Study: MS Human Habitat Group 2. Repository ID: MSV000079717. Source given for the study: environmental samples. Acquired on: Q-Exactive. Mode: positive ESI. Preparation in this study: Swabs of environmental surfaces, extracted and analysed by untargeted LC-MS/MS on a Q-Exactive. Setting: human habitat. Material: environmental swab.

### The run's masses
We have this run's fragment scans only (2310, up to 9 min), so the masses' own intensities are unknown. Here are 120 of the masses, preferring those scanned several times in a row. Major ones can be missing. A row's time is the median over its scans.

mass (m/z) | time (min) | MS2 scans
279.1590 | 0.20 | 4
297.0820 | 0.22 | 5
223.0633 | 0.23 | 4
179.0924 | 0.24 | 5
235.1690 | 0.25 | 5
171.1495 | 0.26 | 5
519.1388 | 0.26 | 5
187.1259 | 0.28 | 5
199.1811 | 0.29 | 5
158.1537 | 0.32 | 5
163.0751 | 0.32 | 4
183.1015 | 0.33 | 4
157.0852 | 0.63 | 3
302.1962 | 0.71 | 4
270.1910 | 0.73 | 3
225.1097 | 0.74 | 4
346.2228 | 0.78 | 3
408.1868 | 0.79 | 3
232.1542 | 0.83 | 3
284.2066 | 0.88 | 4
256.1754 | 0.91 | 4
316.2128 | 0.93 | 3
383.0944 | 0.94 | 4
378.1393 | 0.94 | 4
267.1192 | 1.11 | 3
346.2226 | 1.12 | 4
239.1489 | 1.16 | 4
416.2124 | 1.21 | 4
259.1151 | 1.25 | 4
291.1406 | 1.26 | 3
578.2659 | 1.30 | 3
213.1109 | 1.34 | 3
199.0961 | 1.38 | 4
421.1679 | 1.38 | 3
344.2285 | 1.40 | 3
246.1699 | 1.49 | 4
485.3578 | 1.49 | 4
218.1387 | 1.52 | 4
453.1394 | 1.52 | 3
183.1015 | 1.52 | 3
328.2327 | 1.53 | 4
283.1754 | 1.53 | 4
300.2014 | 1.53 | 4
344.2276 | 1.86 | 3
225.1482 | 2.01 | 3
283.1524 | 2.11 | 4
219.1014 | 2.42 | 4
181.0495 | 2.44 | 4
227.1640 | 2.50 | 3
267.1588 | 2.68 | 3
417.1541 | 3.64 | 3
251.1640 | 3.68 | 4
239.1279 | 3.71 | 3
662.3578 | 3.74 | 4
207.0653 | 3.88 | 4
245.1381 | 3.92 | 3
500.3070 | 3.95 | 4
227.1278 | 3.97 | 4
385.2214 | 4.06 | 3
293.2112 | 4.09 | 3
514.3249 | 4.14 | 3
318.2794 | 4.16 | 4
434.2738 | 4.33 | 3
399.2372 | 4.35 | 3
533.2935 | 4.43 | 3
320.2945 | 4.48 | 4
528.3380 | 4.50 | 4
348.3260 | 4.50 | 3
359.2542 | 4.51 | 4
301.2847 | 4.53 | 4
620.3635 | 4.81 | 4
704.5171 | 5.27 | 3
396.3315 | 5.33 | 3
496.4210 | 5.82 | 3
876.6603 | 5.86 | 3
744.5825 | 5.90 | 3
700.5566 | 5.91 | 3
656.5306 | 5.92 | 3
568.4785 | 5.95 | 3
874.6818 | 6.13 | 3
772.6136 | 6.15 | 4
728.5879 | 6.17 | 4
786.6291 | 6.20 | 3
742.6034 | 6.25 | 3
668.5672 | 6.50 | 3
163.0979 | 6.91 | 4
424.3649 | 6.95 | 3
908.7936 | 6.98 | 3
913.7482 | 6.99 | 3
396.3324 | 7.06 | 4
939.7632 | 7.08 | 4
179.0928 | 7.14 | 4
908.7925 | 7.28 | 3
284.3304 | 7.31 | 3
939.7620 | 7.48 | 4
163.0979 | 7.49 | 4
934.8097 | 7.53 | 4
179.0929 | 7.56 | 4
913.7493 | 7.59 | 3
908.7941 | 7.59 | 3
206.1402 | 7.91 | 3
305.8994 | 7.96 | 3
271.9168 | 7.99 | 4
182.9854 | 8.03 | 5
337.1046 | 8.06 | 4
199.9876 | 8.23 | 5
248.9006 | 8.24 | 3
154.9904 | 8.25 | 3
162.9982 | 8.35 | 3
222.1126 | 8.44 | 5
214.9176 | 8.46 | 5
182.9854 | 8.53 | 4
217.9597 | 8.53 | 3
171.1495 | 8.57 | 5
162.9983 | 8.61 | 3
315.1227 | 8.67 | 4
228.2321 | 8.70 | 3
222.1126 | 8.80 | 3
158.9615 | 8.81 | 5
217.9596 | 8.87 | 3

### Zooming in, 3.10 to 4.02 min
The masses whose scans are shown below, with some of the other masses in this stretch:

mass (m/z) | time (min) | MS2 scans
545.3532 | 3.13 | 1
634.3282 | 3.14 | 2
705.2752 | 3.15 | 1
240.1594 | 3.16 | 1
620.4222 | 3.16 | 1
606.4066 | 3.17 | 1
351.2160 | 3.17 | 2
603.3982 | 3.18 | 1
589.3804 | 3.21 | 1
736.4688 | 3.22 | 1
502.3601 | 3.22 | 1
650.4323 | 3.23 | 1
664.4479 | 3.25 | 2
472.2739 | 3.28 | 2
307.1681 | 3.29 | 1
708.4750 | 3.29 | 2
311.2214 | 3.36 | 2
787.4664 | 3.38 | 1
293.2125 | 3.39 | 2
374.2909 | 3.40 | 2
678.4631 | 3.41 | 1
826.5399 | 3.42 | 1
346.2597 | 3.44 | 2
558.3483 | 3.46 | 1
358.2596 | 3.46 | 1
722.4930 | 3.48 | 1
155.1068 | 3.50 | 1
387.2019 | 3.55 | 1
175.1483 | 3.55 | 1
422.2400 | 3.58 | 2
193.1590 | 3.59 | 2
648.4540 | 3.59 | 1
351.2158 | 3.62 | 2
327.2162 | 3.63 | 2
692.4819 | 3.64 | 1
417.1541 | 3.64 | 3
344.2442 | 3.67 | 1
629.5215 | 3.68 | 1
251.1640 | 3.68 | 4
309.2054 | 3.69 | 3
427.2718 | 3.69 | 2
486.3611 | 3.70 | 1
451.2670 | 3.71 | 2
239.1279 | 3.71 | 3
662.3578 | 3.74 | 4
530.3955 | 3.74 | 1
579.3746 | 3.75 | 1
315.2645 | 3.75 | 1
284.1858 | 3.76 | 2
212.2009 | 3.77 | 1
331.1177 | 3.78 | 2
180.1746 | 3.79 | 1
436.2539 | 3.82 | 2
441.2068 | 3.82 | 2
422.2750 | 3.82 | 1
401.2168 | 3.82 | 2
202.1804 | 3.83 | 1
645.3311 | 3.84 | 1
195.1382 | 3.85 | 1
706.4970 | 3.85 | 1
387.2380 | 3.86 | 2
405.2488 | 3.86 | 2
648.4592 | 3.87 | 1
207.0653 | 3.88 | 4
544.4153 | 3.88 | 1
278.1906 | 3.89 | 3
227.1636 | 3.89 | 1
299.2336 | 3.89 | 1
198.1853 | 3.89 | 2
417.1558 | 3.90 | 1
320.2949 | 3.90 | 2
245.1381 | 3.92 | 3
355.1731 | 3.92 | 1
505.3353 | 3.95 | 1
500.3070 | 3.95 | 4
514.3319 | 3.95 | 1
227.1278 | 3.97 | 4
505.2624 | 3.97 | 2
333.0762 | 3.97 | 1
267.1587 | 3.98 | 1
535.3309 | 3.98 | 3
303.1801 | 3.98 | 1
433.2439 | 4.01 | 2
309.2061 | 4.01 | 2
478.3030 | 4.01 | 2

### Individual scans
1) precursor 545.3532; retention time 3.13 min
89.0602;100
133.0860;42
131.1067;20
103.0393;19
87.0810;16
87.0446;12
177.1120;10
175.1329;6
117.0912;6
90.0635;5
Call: Composition C25H53O12+; not identified further. Likely class: Organooxygen compounds.
Fragment ions:
- 87.0446 C4H7O2+
- 87.0810 C5H11O+
- 89.0602 C4H9O2+
- 103.0393 C4H7O3+
- 117.0912 C6H13O2+
- 131.1067 C7H15O2+
- 175.1329 C9H19O3+

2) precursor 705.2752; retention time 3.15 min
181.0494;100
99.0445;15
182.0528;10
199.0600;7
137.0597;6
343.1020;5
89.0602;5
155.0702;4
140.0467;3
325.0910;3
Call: Composition C35H45O15+; not identified further. Likely class: Lignan glycosides.
Fragment ions:
- 89.0602 C4H9O2+
- 99.0445 C5H7O2+
- 137.0597 C8H9O2+
- 155.0702 C8H11O3+
- 181.0494 C9H9O4+
- 199.0600 C9H11O5+
- 343.1020 C15H19O9+

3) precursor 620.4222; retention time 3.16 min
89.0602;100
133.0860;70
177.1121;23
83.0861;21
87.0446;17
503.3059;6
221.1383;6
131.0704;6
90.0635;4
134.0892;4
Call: Likely formula C28H58O13 ([M+NH4]+, ion C28H62NO13+). Likely class: Organooxygen compounds.
Fragment ions:
- 83.0861 C6H11+
- 87.0446 C4H7O2+
- 89.0602 C4H9O2+
- 131.0704 C6H11O3+
- 221.1383 C10H21O5+
- 503.3059 C22H47O12+

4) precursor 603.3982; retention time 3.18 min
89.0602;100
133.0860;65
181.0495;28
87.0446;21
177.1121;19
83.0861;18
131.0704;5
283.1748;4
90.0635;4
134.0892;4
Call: Composition C28H59O13+; not identified further. Likely class: Organooxygen compounds.
Fragment ions:
- 83.0861 C6H11+
- 87.0446 C4H7O2+
- 89.0602 C4H9O2+
- 131.0704 C6H11O3+
- 181.0495 C9H9O4+
- 283.1748 C12H27O7+

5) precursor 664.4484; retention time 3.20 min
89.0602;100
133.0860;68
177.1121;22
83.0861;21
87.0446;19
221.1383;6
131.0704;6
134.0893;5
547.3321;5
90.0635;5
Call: Small ions: 131.0704 C6H11O3+, 89.0602 C4H9O2+, 87.0446 C4H7O2+, 83.0861 C6H11+.

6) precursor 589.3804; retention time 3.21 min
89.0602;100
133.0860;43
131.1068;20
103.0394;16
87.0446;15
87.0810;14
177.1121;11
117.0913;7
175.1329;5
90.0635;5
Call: Best ion formula, uncertain: C27H57O13+. This ion alone may not settle the call.
Fragment ions:
- 87.0446 C4H7O2+
- 87.0810 C5H11O+
- 89.0602 C4H9O2+
- 103.0394 C4H7O3+
- 117.0913 C6H13O2+
- 131.1068 C7H15O2+
- 175.1329 C9H19O3+

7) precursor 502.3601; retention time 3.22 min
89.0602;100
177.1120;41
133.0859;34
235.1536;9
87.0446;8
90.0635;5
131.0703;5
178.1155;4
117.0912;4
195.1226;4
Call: Likely formula C23H48O10 ([M+NH4]+, ion C23H52NO10+). Likely class: Organooxygen compounds.
Fragment ions:
- 87.0446 C4H7O2+
- 89.0602 C4H9O2+
- 131.0703 C6H11O3+
- 235.1536 C11H23O5+
Candidates for C23H48O10 [M+NH4]+, with the chance of each:
- CC(CO)OCC(C)OCC(C)OCC(C)OCC(C)OCCOCCOCCOCCO (in silico), p=0.09
- CC(O)COC(C)COC(C)COC(C)COC(C)COCCOCCOCCOCCO (in silico), p=0.08
- none of these, p=0.83

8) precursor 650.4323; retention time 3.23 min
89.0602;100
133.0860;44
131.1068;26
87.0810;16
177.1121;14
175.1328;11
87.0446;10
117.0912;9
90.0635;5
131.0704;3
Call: Likely formula C29H60O14 ([M+NH4]+, ion C29H64NO14+). Likely class: Organooxygen compounds.
Fragment ions:
- 87.0446 C4H7O2+
- 87.0810 C5H11O+
- 89.0602 C4H9O2+
- 117.0912 C6H13O2+
- 131.1068 C7H15O2+
- 175.1328 C9H19O3+
Candidates for C29H60O14 [M+NH4]+, with the chance of each:
- CCCOCCOCCOCCOCCOCCOCCOCCOCCOCCOCCOCCOCCOCCO (in silico), p=0.09
- CC(C)OCCOCCOCCOCCOCCOCCOCCOCCOCCOCCOCCOCCOCCO (in silico), p=0.06
- none of these, p=0.85

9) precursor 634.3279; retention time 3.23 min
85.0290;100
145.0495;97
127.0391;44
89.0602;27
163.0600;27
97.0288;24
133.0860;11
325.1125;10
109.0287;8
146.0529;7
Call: Likely formula C26H48O16 ([M+NH4]+, ion C26H52NO16+).
Fragment ions:
- 85.0290 C4H5O2+
- 89.0602 C4H9O2+
- 97.0288 C5H5O2+
- 109.0287 C6H5O2+
- 127.0391 C6H7O3+
- 145.0495 C6H9O4+
- 163.0600 C6H11O5+
- 325.1125 C12H21O10+
Candidates for C26H48O16 [M+NH4]+, with the chance of each:
- CCCCCCCCOC1OC(COC2OC(COC3OC(CO)C(O)C(O)C3O)C(O)C(O)C2O)C(O)C(O)C1O, p=0.09
- CCCCCCCCOC1OC(COC2OC(CO)C(O)C(O)C2O)C(O)C(OC2OC(CO)C(O)C(O)C2O)C1O, p=0.07
- CCCCCCCCOC1OC(CO)C(OC2OC(CO)C(OC3OC(CO)C(O)C(O)C3O)C(O)C2O)C(O)C1O, p=0.04
- none of these, p=0.80

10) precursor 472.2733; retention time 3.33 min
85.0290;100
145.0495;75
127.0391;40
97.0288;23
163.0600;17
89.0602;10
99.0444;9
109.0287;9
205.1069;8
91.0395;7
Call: Likely formula C20H38O11 ([M+NH4]+, ion C20H42NO11+). Likely class: Fatty Acyls.
Fragment ions:
- 85.0290 C4H5O2+
- 89.0602 C4H9O2+
- 91.0395 C3H7O3+
- 97.0288 C5H5O2+
- 99.0444 C5H7O2+
- 109.0287 C6H5O2+
- 127.0391 C6H7O3+
- 145.0495 C6H9O4+
- 163.0600 C6H11O5+
- 205.1069 C9H17O5+
Candidates for C20H38O11 [M+NH4]+, with the chance of each:
- CCCCCCCCOC1OC(CO)C(OC2OC(CO)C(O)C(O)C2O)C(O)C1O, p=0.18
- none of these, p=0.82

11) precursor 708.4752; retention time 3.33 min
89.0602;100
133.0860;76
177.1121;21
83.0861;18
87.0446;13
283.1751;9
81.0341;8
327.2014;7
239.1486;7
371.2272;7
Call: Small ions: 89.0602 C4H9O2+, 87.0446 C4H7O2+, 83.0861 C6H11+, 81.0341 C5H5O+.

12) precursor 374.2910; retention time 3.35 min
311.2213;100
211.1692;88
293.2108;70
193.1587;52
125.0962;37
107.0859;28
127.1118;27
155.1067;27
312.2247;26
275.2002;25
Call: Candidate ion formulas, none certain: C20H40NO5+ 0.54. Assuming C20H40NO5+: peaks explained: 311.2213 C18H31O4+, 293.2108 C18H29O3+, 275.2002 C18H27O2+, 211.1692 C13H23O2+, 193.1587 C13H21O+, 155.1067 C9H15O2+, 127.1118 C8H15O+, 125.0962 C8H13O+, 107.0859 C8H11+.

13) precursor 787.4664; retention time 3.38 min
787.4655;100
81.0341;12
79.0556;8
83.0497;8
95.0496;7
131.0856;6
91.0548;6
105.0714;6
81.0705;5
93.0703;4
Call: Small ions: 131.0856 C10H11+, 95.0496 C6H7O+, 93.0703 C7H9+, 91.0548 C7H7+, 83.0497 C5H7O+, 81.0705 C6H9+, 81.0341 C5H5O+.

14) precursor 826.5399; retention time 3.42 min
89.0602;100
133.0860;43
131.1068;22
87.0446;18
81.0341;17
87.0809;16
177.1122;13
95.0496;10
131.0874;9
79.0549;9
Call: Small ions: 131.1068 C7H15O2+, 95.0496 C6H7O+, 89.0602 C4H9O2+, 87.0809 C5H11O+, 87.0446 C4H7O2+, 81.0341 C5H5O+, 79.0549 C6H7+.

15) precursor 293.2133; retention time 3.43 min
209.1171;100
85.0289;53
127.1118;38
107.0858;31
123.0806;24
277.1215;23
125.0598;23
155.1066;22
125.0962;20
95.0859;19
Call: Small ions: 107.0858 C8H11+, 95.0859 C7H11+, 85.0289 C4H5O2+.

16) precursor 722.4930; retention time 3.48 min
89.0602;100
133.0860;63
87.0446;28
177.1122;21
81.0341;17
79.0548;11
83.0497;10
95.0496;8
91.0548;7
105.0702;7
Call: Small ions: 105.0702 C8H9+, 95.0496 C6H7O+, 91.0548 C7H7+, 89.0602 C4H9O2+, 87.0446 C4H7O2+, 83.0497 C5H7O+, 81.0341 C5H5O+, 79.0548 C6H7+.

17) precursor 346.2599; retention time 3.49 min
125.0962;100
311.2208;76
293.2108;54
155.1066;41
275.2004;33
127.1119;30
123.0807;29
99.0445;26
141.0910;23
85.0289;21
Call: Likely formula C18H32O5 ([M+NH4]+, ion C18H36NO5+).
Fragment ions:
- 85.0289 C4H5O2+
- 99.0445 C5H7O2+
- 123.0807 C8H11O+
- 125.0962 C8H13O+
- 127.1119 C8H15O+
- 141.0910 C8H13O2+
- 155.1066 C9H15O2+
- 275.2004 C18H27O2+
- 293.2108 C18H29O3+
- 311.2208 C18H31O4+

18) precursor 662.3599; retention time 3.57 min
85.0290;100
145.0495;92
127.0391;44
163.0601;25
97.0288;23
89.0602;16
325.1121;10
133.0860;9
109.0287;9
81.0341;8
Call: Likely formula C28H52O16 ([M+NH4]+, ion C28H56NO16+). This scan alone may not settle the call.
Fragment ions:
- 81.0341 C5H5O+
- 85.0290 C4H5O2+
- 89.0602 C4H9O2+
- 97.0288 C5H5O2+
- 109.0287 C6H5O2+
- 127.0391 C6H7O3+
- 145.0495 C6H9O4+
- 163.0601 C6H11O5+
- 325.1121 C12H21O10+

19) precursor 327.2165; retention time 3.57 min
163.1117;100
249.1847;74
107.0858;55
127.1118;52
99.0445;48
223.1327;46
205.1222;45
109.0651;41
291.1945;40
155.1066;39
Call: Likely formula C18H30O5 ([M+H]+, ion C18H31O5+).
Fragment ions:
- 99.0445 C5H7O2+
- 107.0858 C8H11+
- 109.0651 C7H9O+
- 127.1118 C8H15O+
- 155.1066 C9H15O2+
- 163.1117 C11H15O+
- 223.1327 C13H19O3+
- 249.1847 C16H25O2+
- 291.1945 C18H27O3+

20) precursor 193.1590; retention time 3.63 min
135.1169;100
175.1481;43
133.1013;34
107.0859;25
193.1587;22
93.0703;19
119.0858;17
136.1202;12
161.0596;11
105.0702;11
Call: Likely formula C13H20O ([M+H]+, ion C13H21O+).
Fragment ions:
- 93.0703 C7H9+
- 105.0702 C8H9+
- 107.0859 C8H11+
- 119.0858 C9H11+
- 135.1169 C10H15+
- 175.1481 C13H19+
- 193.1587 precursor
Candidates for C13H20O [M+H]+, with the chance of each:
- Ionone, CC(=O)C=CC1C(C)=CCCC1(C)C, p=0.10
- 1-(3-methyl-6-prop-1-en-2-ylcyclohex-2-en-1-yl)propan-2-one, C=C(C)C1CCC(C)=CC1CC(C)=O, p=0.05
- pseudoionone, CC(=O)C=CC=C(C)CCC=C(C)C, p=0.04
- none of these, p=0.81

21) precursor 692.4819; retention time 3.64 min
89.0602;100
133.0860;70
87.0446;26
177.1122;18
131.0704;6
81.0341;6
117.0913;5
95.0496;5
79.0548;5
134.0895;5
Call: Best ion formula, uncertain: C32H70NO14+. Likely class: Organooxygen compounds.
Fragment ions:
- 79.0548 C6H7+
- 81.0341 C5H5O+
- 87.0446 C4H7O2+
- 89.0602 C4H9O2+
- 95.0496 C6H7O+
- 117.0913 C6H13O2+
- 131.0704 C6H11O3+
Candidates for C32H66O14 [M+NH4]+, with the chance of each:
- CC(CO)OCC(C)OCC(C)OCC(C)OCC(C)OCC(C)OCCOCCOCCOCCOCCOCCOCCO (in silico), p=0.10
- none of these, p=0.90

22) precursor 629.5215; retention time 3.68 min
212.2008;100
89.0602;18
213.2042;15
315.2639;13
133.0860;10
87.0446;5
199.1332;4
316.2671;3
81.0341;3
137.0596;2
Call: Best ion formula, uncertain: C34H69N4O6+.
Fragment ions:
- 87.0446 C4H7O2+
- 212.2008 C13H26NO+
- 315.2639 C17H35N2O3+

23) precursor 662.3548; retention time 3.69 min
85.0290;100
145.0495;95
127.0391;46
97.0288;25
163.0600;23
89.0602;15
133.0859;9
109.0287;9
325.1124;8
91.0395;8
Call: Likely formula C28H52O16 ([M+NH4]+, ion C28H56NO16+).
Fragment ions:
- 85.0290 C4H5O2+
- 89.0602 C4H9O2+
- 91.0395 C3H7O3+
- 97.0288 C5H5O2+
- 109.0287 C6H5O2+
- 127.0391 C6H7O3+
- 145.0495 C6H9O4+
- 163.0600 C6H11O5+
- 325.1124 C12H21O10+

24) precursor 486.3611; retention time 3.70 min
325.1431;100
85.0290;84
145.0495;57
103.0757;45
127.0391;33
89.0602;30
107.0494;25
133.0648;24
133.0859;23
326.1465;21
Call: Small ions: 127.0391 C6H7O3+, 107.0494 C7H7O+, 103.0757 C5H11O2+, 89.0602 C4H9O2+, 85.0290 C4H5O2+.

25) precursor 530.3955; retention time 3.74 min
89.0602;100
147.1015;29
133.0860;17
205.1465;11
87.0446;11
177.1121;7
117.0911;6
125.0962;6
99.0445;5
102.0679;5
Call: Small ions: 125.0962 C8H13O+, 117.0911 C6H13O2+, 99.0445 C5H7O2+, 89.0602 C4H9O2+, 87.0446 C4H7O2+.

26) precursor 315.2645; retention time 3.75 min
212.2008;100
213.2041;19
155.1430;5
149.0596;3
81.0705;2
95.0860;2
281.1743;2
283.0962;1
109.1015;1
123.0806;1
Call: Tentatively 2-[3-(decanoylamino)propyl-dimethylazaniumyl]acetate, CCCCCCCCCC(=O)NCCC[N+](C)(C)CC(=O)[O-] (C17H34N2O3, [M+H]+).
Fragment ions:
- 155.1430 C10H19O+
- 212.2008 C13H26NO+
Candidates for C17H34N2O3 [M+H]+, with the chance of each:
- 2-[3-(decanoylamino)propyl-dimethylazaniumyl]acetate, CCCCCCCCCC(=O)NCCC[N+](C)(C)CC(=O)[O-], p=0.53
- none of these, p=0.47

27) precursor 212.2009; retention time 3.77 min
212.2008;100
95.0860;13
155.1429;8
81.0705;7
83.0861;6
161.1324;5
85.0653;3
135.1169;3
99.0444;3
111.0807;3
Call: Composition C13H26NO+; not identified further.
Fragment ions:
- 81.0705 C6H9+
- 83.0861 C6H11+
- 85.0653 C5H9O+
- 95.0860 C7H11+
- 111.0807 C7H11O+
- 135.1169 C10H15+
- 155.1429 C10H19O+
- 212.2008 precursor

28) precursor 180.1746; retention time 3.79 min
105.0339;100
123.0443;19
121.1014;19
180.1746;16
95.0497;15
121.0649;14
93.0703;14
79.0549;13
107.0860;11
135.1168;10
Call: Composition C12H22N+; not identified further. May be an in-source fragment. Some main peaks are unassigned, so the spectrum may be mixed.

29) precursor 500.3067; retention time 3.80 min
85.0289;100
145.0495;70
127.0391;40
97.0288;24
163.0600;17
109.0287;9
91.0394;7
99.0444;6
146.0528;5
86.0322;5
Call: Likely formula C22H42O11 ([M+NH4]+, ion C22H46NO11+). Likely class: Fatty Acyls.
Fragment ions:
- 85.0289 C4H5O2+
- 91.0394 C3H7O3+
- 97.0288 C5H5O2+
- 99.0444 C5H7O2+
- 109.0287 C6H5O2+
- 127.0391 C6H7O3+
- 145.0495 C6H9O4+
- 163.0600 C6H11O5+
Candidates for C22H42O11 [M+NH4]+, with the chance of each:
- decyl beta-maltopyranoside, CCCCCCCCCCOC1OC(CO)C(OC2OC(CO)C(O)C(O)C2O)C(O)C1O, p=0.10
- CCCCCCCCCCOC1OC(CO)C(O)C(O)C1OC1OC(CO)C(O)C(O)C1O, p=0.07
- none of these, p=0.83

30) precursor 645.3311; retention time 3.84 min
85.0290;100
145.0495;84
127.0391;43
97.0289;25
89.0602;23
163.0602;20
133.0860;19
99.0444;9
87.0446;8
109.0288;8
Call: Best ion formula, uncertain: C28H53O16+. This ion alone may not settle the call.
Fragment ions:
- 85.0290 C4H5O2+
- 87.0446 C4H7O2+
- 89.0602 C4H9O2+
- 97.0289 C5H5O2+
- 99.0444 C5H7O2+
- 109.0288 C6H5O2+
- 127.0391 C6H7O3+
- 145.0495 C6H9O4+
- 163.0602 C6H11O5+

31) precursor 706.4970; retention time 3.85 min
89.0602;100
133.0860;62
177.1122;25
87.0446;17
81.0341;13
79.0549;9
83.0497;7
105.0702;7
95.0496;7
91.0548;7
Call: Likely formula C33H68O14 ([M+NH4]+, ion C33H72NO14+).
Fragment ions:
- 79.0549 C6H7+
- 81.0341 C5H5O+
- 83.0497 C5H7O+
- 87.0446 C4H7O2+
- 89.0602 C4H9O2+
- 91.0548 C7H7+
- 95.0496 C6H7O+
- 105.0702 C8H9+
Candidates for C33H68O14 [M+NH4]+, with the chance of each:
- CCCCCCCOCCOCCOCCOCCOCCOCCOCCOCCOCCOCCOCCOCCOCCO (in silico), p=0.20
- none of these, p=0.80

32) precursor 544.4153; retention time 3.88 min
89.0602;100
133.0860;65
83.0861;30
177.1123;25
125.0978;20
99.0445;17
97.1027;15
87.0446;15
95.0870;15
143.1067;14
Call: Small ions: 143.1067 C8H15O2+, 99.0445 C5H7O2+, 89.0602 C4H9O2+, 87.0446 C4H7O2+, 83.0861 C6H11+.

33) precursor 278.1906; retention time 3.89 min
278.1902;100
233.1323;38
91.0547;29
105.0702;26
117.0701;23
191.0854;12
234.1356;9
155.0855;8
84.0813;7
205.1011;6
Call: Composition C20H24N+; not identified further. Likely class: Dibenzocycloheptenes.
Fragment ions:
- 84.0813 C5H10N+
- 91.0547 C7H7+
- 105.0702 C8H9+
- 117.0701 C9H9+
- 155.0855 C12H11+
- 191.0854 C15H11+
- 205.1011 C16H13+
- 233.1323 C18H17+
- 278.1902 precursor

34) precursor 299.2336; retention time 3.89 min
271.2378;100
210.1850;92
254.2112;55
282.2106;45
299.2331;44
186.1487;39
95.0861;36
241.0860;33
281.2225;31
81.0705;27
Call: Formula only (level 4): C16H30N2O3, [M+H]+.
Fragment ions:
- 81.0705 C6H9+
- 95.0861 C7H11+
- 186.1487 C10H20NO2+
- 210.1850 C13H24NO+
- 254.2112 C15H28NO2+
- 271.2378 C15H31N2O2+
- 281.2225 C16H29N2O2+
- 299.2331 precursor

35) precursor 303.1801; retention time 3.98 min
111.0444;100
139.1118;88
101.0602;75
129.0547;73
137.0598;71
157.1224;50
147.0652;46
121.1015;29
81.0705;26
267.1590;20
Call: Composition C15H27O6+; not identified further.
Fragment ions:
- 81.0705 C6H9+
- 101.0602 C5H9O2+
- 111.0444 C6H7O2+
- 121.1015 C9H13+
- 129.0547 C6H9O3+
- 137.0598 C8H9O2+
- 139.1118 C9H15O+
- 147.0652 C6H11O4+
- 157.1224 C9H17O2+
- 267.1590 C15H23O4+

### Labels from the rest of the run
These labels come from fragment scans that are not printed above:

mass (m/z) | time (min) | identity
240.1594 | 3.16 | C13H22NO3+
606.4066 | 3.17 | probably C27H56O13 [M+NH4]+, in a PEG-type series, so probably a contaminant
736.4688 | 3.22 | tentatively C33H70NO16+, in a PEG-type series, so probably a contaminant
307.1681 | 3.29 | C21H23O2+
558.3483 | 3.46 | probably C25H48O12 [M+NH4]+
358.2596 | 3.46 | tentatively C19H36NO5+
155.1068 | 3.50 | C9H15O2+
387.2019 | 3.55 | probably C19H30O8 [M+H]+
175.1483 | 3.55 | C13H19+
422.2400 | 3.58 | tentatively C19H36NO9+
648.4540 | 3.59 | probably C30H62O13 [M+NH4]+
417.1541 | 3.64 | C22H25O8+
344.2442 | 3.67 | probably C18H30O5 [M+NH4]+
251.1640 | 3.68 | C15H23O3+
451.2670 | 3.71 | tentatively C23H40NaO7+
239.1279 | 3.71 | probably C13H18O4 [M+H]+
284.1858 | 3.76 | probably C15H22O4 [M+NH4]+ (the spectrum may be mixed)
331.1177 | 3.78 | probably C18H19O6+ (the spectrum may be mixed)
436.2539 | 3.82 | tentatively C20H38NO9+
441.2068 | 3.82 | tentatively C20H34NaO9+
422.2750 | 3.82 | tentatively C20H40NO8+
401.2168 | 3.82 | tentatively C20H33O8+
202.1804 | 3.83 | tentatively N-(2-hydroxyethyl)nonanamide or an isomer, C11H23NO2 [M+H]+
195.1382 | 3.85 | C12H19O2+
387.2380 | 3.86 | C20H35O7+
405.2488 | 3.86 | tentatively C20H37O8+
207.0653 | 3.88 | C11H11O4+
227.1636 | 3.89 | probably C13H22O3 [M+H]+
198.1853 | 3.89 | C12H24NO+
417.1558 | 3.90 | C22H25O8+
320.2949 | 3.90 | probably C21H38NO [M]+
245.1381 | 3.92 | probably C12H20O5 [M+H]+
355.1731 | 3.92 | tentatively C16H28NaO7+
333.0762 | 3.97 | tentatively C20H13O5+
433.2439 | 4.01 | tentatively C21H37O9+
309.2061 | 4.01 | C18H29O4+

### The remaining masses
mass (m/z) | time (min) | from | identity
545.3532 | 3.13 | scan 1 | C25H53O12+
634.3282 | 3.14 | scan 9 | probably C26H48O16 [M+NH4]+
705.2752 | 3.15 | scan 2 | C35H45O15+
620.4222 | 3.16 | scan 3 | probably C28H58O13 [M+NH4]+, in a PEG-type series, so probably a contaminant
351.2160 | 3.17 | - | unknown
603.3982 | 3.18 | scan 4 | C28H59O13+
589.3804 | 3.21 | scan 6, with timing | probably [M+H]+ of the molecule that gives 606.4066 (C27H56O13), in a PEG-type series, so probably a contaminant
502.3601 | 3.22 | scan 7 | probably C23H48O10 [M+NH4]+
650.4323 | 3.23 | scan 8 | probably C29H60O14 [M+NH4]+, in a PEG-type series, so probably a contaminant
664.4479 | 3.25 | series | probably an ethoxylated polymer, one of a series with steps of C2H4O
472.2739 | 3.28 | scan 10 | probably C20H38O11 [M+NH4]+
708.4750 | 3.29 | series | probably an ethoxylated polymer, one of a series with steps of C2H4O
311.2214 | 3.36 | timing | probably [M+H-H2O]+ of the molecule that gives 346.2597 (C18H32O5)
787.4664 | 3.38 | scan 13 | unknown
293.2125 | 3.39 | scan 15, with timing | probably [M+H-2H2O]+ of the molecule that gives 346.2597 (C18H32O5)
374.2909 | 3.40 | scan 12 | unknown
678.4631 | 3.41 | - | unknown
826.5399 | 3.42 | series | probably an ethoxylated polymer, one of a series with steps of C2H4O
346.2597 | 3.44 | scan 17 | probably C18H32O5 [M+NH4]+
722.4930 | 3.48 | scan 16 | unknown
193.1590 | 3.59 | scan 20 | probably C13H20O [M+H]+
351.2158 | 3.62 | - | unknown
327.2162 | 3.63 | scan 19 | probably C18H30O5 [M+H]+
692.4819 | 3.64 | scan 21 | tentatively C32H70NO14+
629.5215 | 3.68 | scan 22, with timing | probably [2M+H]+ of the molecule that gives 315.2645 (C17H34N2O3), usually a lab contaminant
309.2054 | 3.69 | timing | probably [M+H-H2O]+ of the molecule that gives 327.2162 (C18H30O5)
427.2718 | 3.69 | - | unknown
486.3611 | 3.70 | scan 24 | unknown
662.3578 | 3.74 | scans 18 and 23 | probably C28H52O16 [M+NH4]+
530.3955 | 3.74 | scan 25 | unknown
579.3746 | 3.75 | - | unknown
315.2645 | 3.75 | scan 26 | tentatively 2-[3-(decanoylamino)propyl-dimethylazaniumyl]acetate, C17H34N2O3 [M+H]+, usually a lab contaminant
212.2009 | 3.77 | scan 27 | C13H26NO+
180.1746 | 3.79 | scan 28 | probably C12H22N+ (the spectrum may be mixed)
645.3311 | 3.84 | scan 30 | tentatively C28H53O16+
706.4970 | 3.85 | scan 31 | probably C33H68O14 [M+NH4]+
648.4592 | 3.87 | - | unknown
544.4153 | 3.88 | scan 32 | unknown
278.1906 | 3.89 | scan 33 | C20H24N+
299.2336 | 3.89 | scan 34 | probably C16H30N2O3 [M+H]+
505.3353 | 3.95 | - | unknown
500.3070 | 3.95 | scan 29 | probably C22H42O11 [M+NH4]+
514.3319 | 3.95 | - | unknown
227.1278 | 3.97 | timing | probably [M+H-H2O]+ of the molecule that gives 245.1381 (C12H20O5)
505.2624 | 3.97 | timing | probably [M+Na]+ of the molecule that gives 500.3070 (C22H42O11)
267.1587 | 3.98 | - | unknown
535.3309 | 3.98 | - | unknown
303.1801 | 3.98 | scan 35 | C15H27O6+
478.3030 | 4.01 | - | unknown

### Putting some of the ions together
- At 3.17 min, 2 masses probably come from one molecule, C27H56O13, in a PEG-type series, so probably a contaminant: 606.4066 [M+NH4]+ and 589.3804 [M+H]+.
- At 3.44 min, 3 masses probably come from one molecule, C18H32O5: 346.2597 [M+NH4]+, 311.2214 [M+H-H2O]+ and 293.2125 [M+H-2H2O]+.
- At 3.63 min, 2 masses probably come from one molecule, C18H30O5: 327.2162 [M+H]+ and 309.2054 [M+H-H2O]+.
- At 3.75 min, 2 masses probably come from one molecule, tentatively 2-[3-(decanoylamino)propyl-dimethylazaniumyl]acetate (C17H34N2O3), usually a lab contaminant: 315.2645 [M+H]+ and 629.5215 [2M+H]+.
- At 3.92 min, 2 masses probably come from one molecule, C12H20O5: 245.1381 [M+H]+ and 227.1278 [M+H-H2O]+.
- At 3.95 min, 2 masses probably come from one molecule, C22H42O11: 500.3070 [M+NH4]+ and 505.2624 [M+Na]+.